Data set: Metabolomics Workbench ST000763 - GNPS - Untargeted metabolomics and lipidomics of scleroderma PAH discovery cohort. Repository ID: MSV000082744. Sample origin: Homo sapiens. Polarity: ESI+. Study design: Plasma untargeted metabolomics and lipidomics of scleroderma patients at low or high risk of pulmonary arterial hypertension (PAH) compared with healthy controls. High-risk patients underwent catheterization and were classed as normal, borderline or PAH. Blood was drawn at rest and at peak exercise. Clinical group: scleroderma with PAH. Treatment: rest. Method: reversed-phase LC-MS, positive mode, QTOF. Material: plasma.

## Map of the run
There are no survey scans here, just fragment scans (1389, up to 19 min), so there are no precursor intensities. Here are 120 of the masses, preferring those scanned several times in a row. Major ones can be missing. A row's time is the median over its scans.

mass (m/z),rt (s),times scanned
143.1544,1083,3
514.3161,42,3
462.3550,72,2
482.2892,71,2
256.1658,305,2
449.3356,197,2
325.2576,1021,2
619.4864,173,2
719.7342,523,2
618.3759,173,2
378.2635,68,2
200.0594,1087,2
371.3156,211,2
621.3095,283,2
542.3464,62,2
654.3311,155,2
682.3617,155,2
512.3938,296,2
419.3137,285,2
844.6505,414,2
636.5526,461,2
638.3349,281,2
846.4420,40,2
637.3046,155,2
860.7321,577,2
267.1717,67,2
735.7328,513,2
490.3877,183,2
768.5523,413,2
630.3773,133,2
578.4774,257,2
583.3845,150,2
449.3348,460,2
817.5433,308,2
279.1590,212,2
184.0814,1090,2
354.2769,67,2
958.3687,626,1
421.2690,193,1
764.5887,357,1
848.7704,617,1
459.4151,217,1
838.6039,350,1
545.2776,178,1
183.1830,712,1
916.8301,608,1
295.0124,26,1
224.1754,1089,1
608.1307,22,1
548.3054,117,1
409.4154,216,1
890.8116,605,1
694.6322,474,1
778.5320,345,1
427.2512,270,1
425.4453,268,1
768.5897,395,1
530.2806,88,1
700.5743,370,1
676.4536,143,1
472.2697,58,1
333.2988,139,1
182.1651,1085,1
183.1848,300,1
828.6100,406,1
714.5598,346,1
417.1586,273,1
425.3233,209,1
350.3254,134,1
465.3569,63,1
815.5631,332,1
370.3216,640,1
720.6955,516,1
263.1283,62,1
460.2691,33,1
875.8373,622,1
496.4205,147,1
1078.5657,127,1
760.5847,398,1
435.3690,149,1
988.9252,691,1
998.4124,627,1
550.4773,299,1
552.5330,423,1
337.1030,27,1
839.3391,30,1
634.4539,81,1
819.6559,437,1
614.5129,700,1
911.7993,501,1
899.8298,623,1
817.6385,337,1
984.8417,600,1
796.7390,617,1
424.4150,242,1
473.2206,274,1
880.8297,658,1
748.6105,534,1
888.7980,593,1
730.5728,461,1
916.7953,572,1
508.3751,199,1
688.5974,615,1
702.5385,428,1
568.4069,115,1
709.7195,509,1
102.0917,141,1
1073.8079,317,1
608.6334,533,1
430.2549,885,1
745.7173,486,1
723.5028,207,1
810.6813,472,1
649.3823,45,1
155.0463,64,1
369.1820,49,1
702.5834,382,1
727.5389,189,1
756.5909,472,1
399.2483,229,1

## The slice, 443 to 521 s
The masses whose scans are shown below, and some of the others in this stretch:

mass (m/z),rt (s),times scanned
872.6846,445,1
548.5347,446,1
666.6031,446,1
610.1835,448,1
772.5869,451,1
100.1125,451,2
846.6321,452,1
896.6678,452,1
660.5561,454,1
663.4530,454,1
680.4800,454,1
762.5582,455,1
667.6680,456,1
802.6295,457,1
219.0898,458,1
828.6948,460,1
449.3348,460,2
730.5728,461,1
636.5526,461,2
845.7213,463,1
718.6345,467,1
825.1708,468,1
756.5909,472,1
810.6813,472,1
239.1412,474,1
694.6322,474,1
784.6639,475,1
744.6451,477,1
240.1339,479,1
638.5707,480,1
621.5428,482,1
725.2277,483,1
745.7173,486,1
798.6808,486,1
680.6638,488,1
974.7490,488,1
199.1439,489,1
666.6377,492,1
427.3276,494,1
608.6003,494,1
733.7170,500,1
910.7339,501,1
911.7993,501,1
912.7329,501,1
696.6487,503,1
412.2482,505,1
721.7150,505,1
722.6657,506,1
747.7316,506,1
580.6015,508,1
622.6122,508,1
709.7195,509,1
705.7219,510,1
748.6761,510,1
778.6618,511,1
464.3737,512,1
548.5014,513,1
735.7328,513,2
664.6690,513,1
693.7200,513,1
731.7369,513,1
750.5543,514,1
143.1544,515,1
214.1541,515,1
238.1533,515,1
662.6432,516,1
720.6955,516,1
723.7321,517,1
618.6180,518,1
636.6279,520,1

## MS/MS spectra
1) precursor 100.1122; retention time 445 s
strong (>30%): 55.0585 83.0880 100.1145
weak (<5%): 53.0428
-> The ion is C6H14N+. Possibly formed in the source.

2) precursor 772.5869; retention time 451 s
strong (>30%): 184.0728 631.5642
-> Tentative composition C43H83NO8P+. Likely class: Glycerophospholipids. This scan alone may not settle the call.
Annotated peaks: m/z 631.5642 C41H75O4+; m/z 184.0728 C5H15NO4P+

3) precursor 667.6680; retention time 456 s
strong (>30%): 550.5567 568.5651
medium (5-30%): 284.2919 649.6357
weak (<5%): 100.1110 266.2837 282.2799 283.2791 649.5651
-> Ranked ion formulas (unconfirmed): C42H87N2O3+, score 0.71. If right, neutral C42H86N2O3, [M+H]+. If C42H87N2O3+: fragment formulas: 568.5651 C36H74NO3+, 550.5567 C36H72NO2+.

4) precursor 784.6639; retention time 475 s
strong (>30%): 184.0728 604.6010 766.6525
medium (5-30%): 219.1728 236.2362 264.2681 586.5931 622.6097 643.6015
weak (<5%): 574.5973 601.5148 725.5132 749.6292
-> Losses from the precursor: H2O to 766.6525, C6H12O6 to 604.6010.

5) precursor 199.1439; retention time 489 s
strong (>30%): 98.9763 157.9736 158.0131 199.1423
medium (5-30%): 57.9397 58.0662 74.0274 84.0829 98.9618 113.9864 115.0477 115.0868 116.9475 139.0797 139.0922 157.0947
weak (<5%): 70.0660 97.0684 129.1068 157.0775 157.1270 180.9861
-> Fragments with one fitting formula: 115.0868 C5H11N2O+, 70.0660 C4H8N+, 58.0662 C3H8N+.

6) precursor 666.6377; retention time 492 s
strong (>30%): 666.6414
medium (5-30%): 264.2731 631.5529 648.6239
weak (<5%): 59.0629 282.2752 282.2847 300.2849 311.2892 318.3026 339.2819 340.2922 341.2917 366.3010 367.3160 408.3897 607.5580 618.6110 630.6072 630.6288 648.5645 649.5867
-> Tentative composition C42H84NO4+. This spectrum alone may not be enough to confirm it.

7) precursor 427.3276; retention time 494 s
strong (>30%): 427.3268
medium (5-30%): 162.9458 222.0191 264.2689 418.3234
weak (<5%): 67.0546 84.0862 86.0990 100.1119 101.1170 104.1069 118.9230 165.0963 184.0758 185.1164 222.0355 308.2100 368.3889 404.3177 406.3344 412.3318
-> Fragments with one fitting formula: 104.1069 C5H14NO+, 100.1119 C6H14N+, 67.0546 C5H7+.

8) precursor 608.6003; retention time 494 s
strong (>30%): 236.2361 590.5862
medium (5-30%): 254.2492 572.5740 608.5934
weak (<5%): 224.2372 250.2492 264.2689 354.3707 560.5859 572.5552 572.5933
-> A weak lead: Cer 39:1;O2, C39H77NO3, [M+H]+.
Annotated peaks: m/z 608.5934 C39H78NO3+ precursor; m/z 590.5862 C39H76NO2+ (loss of H2O); m/z 572.5740 C39H74NO+ (loss of 2 H2O); m/z 254.2492 C16H32NO+; m/z 236.2361 C16H30N+

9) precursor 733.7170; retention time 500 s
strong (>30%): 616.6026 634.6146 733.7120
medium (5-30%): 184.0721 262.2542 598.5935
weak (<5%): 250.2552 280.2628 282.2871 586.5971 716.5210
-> Ranked ion formulas (unconfirmed): C47H93N2O3+, score 0.75. If right, neutral C47H92N2O3, [M+H]+. If C47H93N2O3+: assigned product ions: 634.6146 C41H80NO3+, 616.6026 C41H78NO2+, 262.2542 C18H32N+.

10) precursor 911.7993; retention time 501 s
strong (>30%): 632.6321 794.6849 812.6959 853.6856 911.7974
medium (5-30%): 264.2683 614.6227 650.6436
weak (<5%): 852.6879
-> A weak lead: HexCer 48:2;O2, C54H103NO8, [M+NH4]+.
Annotated peaks: m/z 911.7974 C54H107N2O8+ precursor; m/z 812.6959 C48H94NO8+ (loss of C6H13N); m/z 794.6849 C48H92NO7+; m/z 650.6436 C42H84NO3+; m/z 632.6321 C42H82NO2+; m/z 614.6227 C42H80NO+; m/z 264.2683 C18H34N+

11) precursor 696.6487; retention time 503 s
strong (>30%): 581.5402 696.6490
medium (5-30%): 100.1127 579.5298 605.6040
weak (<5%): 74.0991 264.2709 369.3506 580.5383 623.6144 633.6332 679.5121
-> Tentative composition C43H86NO5+. Likely class: Glycerolipids.
Annotated peaks: m/z 696.6490 C43H86NO5+ precursor; m/z 100.1127 C6H14N+

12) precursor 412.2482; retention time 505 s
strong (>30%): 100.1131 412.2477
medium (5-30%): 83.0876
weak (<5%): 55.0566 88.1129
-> Ranked ion formulas (unconfirmed): C25H34NO4+, score 0.46. Fragments with one fitting formula: 100.1131 C6H14N+.

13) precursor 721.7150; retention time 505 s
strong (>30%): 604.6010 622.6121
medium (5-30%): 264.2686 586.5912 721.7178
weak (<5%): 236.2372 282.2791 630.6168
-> Ranked ion formulas (unconfirmed): C46H93N2O3+, score 0.32.

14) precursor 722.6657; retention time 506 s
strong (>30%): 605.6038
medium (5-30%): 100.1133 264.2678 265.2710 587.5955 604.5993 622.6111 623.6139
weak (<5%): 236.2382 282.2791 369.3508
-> Tentative composition C45H88NO5+.
Annotated peaks: m/z 623.6139 C44H79O+; m/z 622.6111 C40H80NO3+; m/z 605.6038 C44H77+; m/z 604.5993 C44H76+•; m/z 264.2678 C18H34N+; m/z 100.1133 C6H14N+

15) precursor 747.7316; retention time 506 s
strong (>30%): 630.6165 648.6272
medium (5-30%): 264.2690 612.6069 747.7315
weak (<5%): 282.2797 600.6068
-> A weak lead: Cer 48:3;O2, C48H91NO3, [M+NH4]+.
Annotated peaks: m/z 747.7315 C48H95N2O3+ precursor; m/z 648.6272 C42H82NO3+ (loss of C6H13N); m/z 630.6165 C42H80NO2+; m/z 264.2690 C18H34N+

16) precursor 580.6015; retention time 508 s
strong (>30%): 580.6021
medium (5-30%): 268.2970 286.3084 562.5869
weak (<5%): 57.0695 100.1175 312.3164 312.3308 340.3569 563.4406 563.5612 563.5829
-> The ion is C38H78NO2+. This scan alone may not settle the call.

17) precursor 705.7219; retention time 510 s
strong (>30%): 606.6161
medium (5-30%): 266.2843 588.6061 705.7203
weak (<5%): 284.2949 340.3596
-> Ranked ion formulas (unconfirmed): C46H93N2O2+, score 0.52. If right, neutral C46H92N2O2, [M+H]+. If C46H93N2O2+: fragments: 606.6161 C40H80NO2+, 588.6061 C40H78NO+, 266.2843 C18H36N+.

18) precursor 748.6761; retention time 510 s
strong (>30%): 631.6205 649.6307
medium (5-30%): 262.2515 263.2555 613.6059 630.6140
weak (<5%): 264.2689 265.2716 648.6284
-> Tentative composition C47H90NO5+.
Annotated peaks: m/z 649.6307 C46H81O+; m/z 648.6284 C42H82NO3+; m/z 631.6205 C46H79+; m/z 630.6140 C46H78+•

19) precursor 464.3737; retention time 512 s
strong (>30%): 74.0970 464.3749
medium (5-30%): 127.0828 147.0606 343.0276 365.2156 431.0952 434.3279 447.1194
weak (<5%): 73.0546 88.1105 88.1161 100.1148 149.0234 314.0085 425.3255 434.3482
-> Tentative composition C28H50NO4+. This scan alone may not settle the call.
Annotated peaks: m/z 464.3749 C28H50NO4+ precursor; m/z 434.3279 C26H44NO4+ (loss of C2H6); m/z 149.0234 C8H5O3+; m/z 74.0970 C4H12N+

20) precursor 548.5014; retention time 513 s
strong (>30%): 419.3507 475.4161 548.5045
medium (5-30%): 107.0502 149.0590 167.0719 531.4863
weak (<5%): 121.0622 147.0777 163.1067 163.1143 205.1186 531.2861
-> Likely Irganox 1076, CCCCCCCCCCCCCCCCCCOC(=O)CCc1cc(C(C)(C)C)c(O)c(C(C)(C)C)c1 or a close isomer (C35H62O3, [M+NH4]+). Likely class: Fatty Acyls.
Annotated peaks: m/z 548.5045 C35H66NO3+ precursor; m/z 475.4161 C31H55O3+ (loss of C4H11N); m/z 419.3507 C27H47O3+; m/z 167.0719 C9H11O3+; m/z 149.0590 C9H9O2+; m/z 107.0502 C7H7O+
Possible structures for C35H62O3 [M+NH4]+ (probability): Irganox 1076, CCCCCCCCCCCCCCCCCCOC(=O)CCc1cc(C(C)(C)C)c(O)c(C(C)(C)C)c1: 39%; octadecyl 3-(2,3-ditert-butyl-4-hydroxyphenyl)propanoate, CCCCCCCCCCCCCCCCCCOC(=O)CCc1ccc(O)c(C(C)(C)C)c1C(C)(C)C: 3%; something else: 58%

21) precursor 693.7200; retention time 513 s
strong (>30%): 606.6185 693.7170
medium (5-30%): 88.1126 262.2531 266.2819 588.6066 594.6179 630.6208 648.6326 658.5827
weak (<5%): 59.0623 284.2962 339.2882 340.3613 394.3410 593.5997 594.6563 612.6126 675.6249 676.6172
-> Reads as inorganic or metal-containing ion. This scan alone may not settle the call.

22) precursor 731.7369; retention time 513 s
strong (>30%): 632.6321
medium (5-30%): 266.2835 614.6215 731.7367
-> Ranked ion formulas (unconfirmed): C48H95N2O2+, score 0.50.

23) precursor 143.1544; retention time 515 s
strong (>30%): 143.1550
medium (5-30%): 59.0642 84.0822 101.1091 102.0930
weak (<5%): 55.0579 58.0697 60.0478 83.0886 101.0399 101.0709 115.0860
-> Tentative composition C8H19N2+. This scan alone may not settle the call.

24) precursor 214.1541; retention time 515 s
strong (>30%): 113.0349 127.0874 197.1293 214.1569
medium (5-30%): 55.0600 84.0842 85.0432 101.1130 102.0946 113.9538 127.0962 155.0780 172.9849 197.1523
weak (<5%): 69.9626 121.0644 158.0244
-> Ion C10H20N3O2+, likely [M+H]+ of C10H19N3O2; structure open. This scan alone may not settle the call.
Annotated peaks: m/z 214.1569 C10H20N3O2+ precursor; m/z 197.1293 C10H17N2O2+ (loss of NH3); m/z 127.0874 C6H11N2O+ (loss of C4H9NO); m/z 121.0644 C8H9O+; m/z 113.0349 C4H5N2O2+

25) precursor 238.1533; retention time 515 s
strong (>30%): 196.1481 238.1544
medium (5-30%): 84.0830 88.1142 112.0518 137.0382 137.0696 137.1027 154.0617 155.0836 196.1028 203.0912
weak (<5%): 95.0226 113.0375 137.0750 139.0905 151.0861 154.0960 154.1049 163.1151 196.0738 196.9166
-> Tentative composition C12H20N3O2+. This ion alone may not settle the call.

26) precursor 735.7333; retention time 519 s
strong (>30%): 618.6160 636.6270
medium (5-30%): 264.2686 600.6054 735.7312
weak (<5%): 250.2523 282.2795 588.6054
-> A weak lead: Cer 47:2;O2, C47H91NO3, [M+NH4]+.
Annotated peaks: m/z 735.7312 C47H95N2O3+ precursor; m/z 636.6270 C41H82NO3+ (loss of C6H13N); m/z 618.6160 C41H80NO2+; m/z 264.2686 C18H34N+

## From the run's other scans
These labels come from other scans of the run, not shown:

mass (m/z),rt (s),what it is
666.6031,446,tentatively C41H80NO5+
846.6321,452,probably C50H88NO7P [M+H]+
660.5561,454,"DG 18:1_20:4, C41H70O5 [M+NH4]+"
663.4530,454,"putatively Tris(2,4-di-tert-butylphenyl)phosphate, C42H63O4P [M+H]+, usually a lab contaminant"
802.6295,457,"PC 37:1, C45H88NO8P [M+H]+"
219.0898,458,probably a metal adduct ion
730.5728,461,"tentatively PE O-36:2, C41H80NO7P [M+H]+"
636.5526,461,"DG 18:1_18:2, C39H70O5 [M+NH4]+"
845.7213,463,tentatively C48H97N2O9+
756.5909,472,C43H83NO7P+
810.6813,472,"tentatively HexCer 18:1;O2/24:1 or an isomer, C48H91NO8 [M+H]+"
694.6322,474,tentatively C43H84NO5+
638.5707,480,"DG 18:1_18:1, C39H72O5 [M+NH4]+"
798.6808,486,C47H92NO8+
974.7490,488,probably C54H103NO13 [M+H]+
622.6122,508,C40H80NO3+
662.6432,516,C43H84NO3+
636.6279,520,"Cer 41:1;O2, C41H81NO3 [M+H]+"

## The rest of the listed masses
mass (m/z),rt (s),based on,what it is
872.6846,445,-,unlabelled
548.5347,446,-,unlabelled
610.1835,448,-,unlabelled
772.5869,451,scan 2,tentatively C43H83NO8P+
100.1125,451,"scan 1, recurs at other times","probably C6H14N+ (perhaps background, or a peak's tail)"
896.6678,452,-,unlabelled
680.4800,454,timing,"probably [M+NH4]+ of the molecule that gives 663.4530 (putatively Tris(2,4-di-tert-butylphenyl)phosphate), usually a lab contaminant"
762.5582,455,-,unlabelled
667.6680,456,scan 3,unlabelled
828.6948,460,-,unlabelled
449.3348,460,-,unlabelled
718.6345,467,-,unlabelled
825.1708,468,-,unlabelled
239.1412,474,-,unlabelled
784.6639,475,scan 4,unlabelled
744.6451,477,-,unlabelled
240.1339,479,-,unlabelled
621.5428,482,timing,probably [M+H]+ of the molecule that gives 638.5707 (DG 18:1_18:1)
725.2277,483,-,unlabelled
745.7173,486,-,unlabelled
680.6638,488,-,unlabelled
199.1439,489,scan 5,unlabelled
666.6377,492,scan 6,tentatively C42H84NO4+
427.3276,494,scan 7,unlabelled
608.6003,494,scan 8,"tentatively Cer 39:1;O2, C39H77NO3 [M+H]+"
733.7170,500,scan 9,unlabelled
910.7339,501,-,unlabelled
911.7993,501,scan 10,"tentatively HexCer 48:2;O2, C54H103NO8 [M+NH4]+"
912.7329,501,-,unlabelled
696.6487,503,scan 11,tentatively C43H86NO5+
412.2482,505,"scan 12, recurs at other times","unlabelled (perhaps background, or a peak's tail)"
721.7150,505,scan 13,unlabelled
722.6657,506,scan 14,tentatively C45H88NO5+
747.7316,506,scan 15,"tentatively Cer 48:3;O2, C48H91NO3 [M+NH4]+"
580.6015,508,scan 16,probably C38H78NO2+
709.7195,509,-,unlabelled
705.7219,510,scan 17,unlabelled
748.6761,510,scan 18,tentatively C47H90NO5+
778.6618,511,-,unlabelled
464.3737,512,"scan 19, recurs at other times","tentatively C28H50NO4+ (perhaps background, or a peak's tail)"
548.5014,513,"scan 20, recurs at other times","likely Irganox 1076 or an isomer, C35H62O3 [M+NH4]+, usually a lab contaminant (perhaps background, or a peak's tail)"
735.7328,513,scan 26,"tentatively Cer 47:2;O2, C47H91NO3 [M+NH4]+"
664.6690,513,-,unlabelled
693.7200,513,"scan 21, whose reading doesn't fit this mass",unlabelled
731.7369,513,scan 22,unlabelled
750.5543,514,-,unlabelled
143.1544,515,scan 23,tentatively C8H19N2+
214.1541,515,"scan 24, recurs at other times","probably C10H19N3O2 [M+H]+ (perhaps background, or a peak's tail)"
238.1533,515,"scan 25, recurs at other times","tentatively C12H20N3O2+ (perhaps background, or a peak's tail)"
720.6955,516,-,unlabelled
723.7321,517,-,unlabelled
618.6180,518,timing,probably [M+H-H2O]+ of the molecule that gives 636.6279 (Cer 41:1;O2)

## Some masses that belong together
- At 454 s, 2 masses probably come from one molecule, putatively Tris(2,4-di-tert-butylphenyl)phosphate (C42H63O4P), usually a lab contaminant: 663.4530 [M+H]+ and 680.4800 [M+NH4]+.
- At 480 s, 2 masses probably come from one molecule, DG 18:1_18:1 (C39H72O5): 638.5707 [M+NH4]+ and 621.5428 [M+H]+.
- At 520 s, 2 masses probably come from one molecule, Cer 41:1;O2 (C41H81NO3): 636.6279 [M+H]+ and 618.6180 [M+H-H2O]+.